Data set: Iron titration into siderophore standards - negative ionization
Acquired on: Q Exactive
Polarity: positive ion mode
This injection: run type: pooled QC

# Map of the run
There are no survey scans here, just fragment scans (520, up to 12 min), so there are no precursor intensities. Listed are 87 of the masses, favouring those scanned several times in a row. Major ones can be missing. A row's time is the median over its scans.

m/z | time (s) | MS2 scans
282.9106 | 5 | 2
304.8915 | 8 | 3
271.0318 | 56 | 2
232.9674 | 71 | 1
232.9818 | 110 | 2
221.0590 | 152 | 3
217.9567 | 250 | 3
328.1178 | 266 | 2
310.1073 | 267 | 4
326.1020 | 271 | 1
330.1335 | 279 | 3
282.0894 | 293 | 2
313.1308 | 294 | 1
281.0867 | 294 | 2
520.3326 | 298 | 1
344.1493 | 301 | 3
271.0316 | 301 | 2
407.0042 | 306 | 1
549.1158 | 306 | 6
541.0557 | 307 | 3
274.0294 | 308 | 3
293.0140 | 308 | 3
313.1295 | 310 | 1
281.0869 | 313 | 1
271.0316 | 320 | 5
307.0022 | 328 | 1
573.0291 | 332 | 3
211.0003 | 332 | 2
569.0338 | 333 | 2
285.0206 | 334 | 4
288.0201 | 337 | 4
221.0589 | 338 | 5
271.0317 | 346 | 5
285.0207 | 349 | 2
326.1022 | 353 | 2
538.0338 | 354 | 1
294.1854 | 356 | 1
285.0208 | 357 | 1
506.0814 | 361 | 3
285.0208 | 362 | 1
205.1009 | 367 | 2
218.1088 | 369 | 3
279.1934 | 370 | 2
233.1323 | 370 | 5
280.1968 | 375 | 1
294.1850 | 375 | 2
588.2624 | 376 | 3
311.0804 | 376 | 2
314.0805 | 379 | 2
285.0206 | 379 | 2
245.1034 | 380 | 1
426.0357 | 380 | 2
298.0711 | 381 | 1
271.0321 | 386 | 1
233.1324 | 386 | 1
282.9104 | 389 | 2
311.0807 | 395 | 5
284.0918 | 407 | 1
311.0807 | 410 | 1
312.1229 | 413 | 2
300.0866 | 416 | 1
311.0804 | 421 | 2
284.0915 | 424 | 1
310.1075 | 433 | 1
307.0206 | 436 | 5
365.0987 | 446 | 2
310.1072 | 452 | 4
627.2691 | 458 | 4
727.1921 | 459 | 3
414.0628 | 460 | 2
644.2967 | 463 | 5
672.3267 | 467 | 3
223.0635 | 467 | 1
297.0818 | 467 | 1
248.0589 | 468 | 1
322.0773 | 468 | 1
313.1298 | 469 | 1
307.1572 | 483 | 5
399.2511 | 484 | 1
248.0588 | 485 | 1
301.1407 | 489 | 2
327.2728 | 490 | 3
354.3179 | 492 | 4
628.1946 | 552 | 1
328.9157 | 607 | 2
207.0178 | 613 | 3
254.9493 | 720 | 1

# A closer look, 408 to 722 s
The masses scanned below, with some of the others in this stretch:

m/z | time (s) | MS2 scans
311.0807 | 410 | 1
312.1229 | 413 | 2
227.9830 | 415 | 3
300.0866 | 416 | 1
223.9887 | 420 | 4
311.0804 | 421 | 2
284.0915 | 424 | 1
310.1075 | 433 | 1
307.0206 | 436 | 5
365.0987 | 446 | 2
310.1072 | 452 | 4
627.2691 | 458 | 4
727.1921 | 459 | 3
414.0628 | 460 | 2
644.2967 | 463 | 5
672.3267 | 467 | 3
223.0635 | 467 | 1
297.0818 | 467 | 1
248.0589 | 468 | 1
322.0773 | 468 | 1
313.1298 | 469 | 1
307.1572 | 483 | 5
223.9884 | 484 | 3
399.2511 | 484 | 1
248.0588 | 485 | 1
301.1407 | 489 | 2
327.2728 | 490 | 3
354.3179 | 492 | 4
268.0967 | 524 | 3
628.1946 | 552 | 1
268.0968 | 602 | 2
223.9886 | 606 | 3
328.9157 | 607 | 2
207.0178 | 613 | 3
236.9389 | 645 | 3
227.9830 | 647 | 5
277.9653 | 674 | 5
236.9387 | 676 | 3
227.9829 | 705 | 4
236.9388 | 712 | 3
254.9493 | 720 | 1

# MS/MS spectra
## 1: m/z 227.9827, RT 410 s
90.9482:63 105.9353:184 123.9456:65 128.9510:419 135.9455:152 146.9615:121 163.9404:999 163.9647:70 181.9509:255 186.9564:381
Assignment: Likely inorganic or metal-containing ion. Estimated probability 0.80.

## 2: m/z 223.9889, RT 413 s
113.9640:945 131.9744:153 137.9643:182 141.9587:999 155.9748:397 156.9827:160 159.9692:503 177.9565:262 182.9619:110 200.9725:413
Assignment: Likely inorganic or metal-containing ion. Estimated probability 0.80.

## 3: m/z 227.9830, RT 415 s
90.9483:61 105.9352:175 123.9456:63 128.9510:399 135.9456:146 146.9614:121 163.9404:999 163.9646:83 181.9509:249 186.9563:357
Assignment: Likely inorganic or metal-containing ion. Estimated probability 0.80.

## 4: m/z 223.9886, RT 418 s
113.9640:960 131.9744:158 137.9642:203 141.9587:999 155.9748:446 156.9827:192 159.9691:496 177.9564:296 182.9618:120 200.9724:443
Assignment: Likely inorganic or metal-containing ion. Estimated probability 0.80.

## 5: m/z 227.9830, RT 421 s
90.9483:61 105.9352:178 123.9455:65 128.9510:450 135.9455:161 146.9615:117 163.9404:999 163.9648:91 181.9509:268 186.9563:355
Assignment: Likely inorganic or metal-containing ion. Estimated probability 0.80.

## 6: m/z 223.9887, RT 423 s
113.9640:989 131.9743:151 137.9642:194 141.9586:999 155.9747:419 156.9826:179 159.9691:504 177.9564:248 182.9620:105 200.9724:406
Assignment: Likely inorganic or metal-containing ion. Estimated probability 0.80.

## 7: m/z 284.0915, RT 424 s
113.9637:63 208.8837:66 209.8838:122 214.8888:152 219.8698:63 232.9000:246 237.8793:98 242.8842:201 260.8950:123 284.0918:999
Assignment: Ion formula probably C16H14NO4+. This scan alone may not settle the call.

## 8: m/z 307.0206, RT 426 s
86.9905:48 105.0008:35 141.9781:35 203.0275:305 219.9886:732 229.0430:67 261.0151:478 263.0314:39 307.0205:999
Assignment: [M+H]+ of C13H10N2O3S2; best candidate, uncertain: O=C(O)C1CSC(c2csc(-c3ccccc3O)n2)=N1. Estimated probability 0.55. Class: Carboxylic acids and derivatives.
Peak formulas, by exact mass:
86.9905 = C3H3OS+
105.0008 = C3H5O2S+
141.9781 = C5H4NS2+
203.0275 = C10H7N2OS+
219.9886 = C10H6NOS2+
229.0430 = C12H9N2OS+
261.0151 = C12H9N2OS2+
263.0314 = C12H11N2OS2+
307.0205 = C13H11N2O3S2+ (precursor)
Structure candidates for C13H10N2O3S2 [M+H]+, most likely first:
O=C(O)C1CSC(c2csc(-c3ccccc3O)n2)=N1 (55%)
C=COc1ccc2nc(C3=NC(C(=O)O)CS3)sc2c1 (6%)
O=C(O)C1CSC(C=Cc2nc3ccc(O)cc3s2)=N1 (3%)
other (36%)

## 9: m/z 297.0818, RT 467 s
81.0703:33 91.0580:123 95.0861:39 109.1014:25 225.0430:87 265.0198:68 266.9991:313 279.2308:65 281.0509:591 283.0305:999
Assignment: Likely iron adduct ion: FeC10H25O4S+. Estimated probability 0.68.

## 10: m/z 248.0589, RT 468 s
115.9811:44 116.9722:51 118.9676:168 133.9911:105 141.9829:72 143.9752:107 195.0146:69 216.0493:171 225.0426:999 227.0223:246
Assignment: Likely siloxane background ion. Estimated probability 0.95.

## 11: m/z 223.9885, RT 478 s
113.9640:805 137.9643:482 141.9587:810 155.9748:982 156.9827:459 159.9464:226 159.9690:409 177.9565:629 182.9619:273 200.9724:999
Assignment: Likely inorganic or metal-containing ion. Estimated probability 0.80.

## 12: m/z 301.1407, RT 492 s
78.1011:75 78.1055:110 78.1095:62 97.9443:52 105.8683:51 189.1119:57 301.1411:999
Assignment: Ion formula probably C16H22NaO4+.

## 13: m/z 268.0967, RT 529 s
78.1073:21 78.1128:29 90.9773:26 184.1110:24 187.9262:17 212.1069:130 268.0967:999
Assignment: Composition C16H14NO3+; not identified further. This scan alone may not settle the call. Estimated probability 0.90.
Peak formulas, by exact mass:
212.1069 = C14H14NO+
268.0967 = C16H14NO3+ (precursor)

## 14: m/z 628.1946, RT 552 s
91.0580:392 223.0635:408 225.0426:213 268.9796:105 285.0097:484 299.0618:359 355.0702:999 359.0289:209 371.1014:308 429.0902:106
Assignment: Likely siloxane background ion. Estimated probability 0.95.

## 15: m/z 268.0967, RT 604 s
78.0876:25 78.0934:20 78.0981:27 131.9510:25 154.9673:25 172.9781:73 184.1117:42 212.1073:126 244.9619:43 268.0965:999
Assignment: Ion formula probably C16H14NO3+. This scan alone may not settle the call.

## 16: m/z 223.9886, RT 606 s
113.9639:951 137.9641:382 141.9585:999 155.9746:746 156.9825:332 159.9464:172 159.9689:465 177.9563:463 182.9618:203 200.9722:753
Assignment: Likely inorganic or metal-containing ion. Estimated probability 0.80.

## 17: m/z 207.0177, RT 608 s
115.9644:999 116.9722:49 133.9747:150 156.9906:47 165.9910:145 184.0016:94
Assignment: Likely inorganic or metal-containing ion. Estimated probability 0.80.

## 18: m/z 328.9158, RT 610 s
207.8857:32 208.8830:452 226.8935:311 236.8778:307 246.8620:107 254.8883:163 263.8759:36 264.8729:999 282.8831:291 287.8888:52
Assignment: Likely inorganic or metal-containing ion. Estimated probability 0.80.

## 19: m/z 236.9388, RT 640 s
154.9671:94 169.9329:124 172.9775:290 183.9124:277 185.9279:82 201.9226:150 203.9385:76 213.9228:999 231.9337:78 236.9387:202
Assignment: Likely inorganic or metal-containing ion. Estimated probability 0.80.

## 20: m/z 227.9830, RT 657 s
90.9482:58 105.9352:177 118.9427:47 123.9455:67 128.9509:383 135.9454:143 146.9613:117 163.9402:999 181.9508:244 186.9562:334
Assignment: Likely inorganic or metal-containing ion. Estimated probability 0.80.

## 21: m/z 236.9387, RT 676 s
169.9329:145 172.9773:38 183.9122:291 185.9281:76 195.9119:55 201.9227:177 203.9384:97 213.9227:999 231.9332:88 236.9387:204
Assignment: Likely inorganic or metal-containing ion. Estimated probability 0.80.

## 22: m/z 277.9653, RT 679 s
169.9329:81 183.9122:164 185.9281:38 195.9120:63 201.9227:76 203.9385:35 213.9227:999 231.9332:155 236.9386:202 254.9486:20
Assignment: Likely inorganic or metal-containing ion. Estimated probability 0.80.

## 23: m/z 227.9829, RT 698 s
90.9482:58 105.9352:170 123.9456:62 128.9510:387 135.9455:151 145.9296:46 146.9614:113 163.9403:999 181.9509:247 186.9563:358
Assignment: Likely inorganic or metal-containing ion. Estimated probability 0.80.

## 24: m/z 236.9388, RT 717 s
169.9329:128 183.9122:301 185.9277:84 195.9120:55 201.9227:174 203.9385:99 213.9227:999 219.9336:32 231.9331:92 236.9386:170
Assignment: Likely inorganic or metal-containing ion. Estimated probability 0.80.

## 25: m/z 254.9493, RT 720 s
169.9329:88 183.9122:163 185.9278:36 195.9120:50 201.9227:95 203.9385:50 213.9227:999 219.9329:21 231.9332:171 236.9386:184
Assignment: Likely inorganic or metal-containing ion. Estimated probability 0.80.

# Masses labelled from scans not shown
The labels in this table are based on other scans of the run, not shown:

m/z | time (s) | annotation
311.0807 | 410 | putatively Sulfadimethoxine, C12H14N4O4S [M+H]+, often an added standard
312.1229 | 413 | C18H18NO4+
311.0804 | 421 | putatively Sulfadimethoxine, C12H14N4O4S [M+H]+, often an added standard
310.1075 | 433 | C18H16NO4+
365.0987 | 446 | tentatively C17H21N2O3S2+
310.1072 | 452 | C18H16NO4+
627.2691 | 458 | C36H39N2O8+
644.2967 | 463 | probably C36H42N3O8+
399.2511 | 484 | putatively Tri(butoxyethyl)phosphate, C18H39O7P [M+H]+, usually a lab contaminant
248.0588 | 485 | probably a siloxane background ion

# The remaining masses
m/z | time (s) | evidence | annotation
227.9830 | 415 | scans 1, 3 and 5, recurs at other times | probably an inorganic or metal-containing ion (perhaps background, or a peak's tail)
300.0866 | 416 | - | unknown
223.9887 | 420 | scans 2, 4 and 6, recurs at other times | probably an inorganic or metal-containing ion (perhaps background, or a peak's tail)
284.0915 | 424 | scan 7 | tentatively C16H14NO4+
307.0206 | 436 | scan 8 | tentatively O=C(O)C1CSC(c2csc(-c3ccccc3O)n2)=N1, C13H10N2O3S2 [M+H]+
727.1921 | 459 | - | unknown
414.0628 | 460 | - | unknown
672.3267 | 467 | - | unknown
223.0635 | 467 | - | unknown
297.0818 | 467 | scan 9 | probably an iron adduct ion
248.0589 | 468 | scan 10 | probably a siloxane background ion
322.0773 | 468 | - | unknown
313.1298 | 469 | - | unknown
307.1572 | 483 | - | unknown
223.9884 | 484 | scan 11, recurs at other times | probably an inorganic or metal-containing ion (perhaps background, or a peak's tail)
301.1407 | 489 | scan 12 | tentatively C16H22NaO4+
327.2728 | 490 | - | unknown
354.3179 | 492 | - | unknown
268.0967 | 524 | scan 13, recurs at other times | probably C16H14NO3+ (perhaps background, or a peak's tail)
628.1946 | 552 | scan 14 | probably a siloxane background ion
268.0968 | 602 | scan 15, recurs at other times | tentatively C16H14NO3+ (perhaps background, or a peak's tail)
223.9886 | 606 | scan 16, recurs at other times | probably an inorganic or metal-containing ion (perhaps background, or a peak's tail)
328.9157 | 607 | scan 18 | probably an inorganic or metal-containing ion
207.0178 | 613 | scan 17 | probably an inorganic or metal-containing ion
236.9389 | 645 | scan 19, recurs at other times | probably an inorganic or metal-containing ion (perhaps background, or a peak's tail)
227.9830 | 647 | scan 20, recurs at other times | probably an inorganic or metal-containing ion (perhaps background, or a peak's tail)
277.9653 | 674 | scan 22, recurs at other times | probably an inorganic or metal-containing ion (perhaps background, or a peak's tail)
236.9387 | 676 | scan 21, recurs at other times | probably an inorganic or metal-containing ion (perhaps background, or a peak's tail)
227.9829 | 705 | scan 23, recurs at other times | probably an inorganic or metal-containing ion (perhaps background, or a peak's tail)
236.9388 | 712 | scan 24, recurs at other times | probably an inorganic or metal-containing ion (perhaps background, or a peak's tail)
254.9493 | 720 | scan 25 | probably an inorganic or metal-containing ion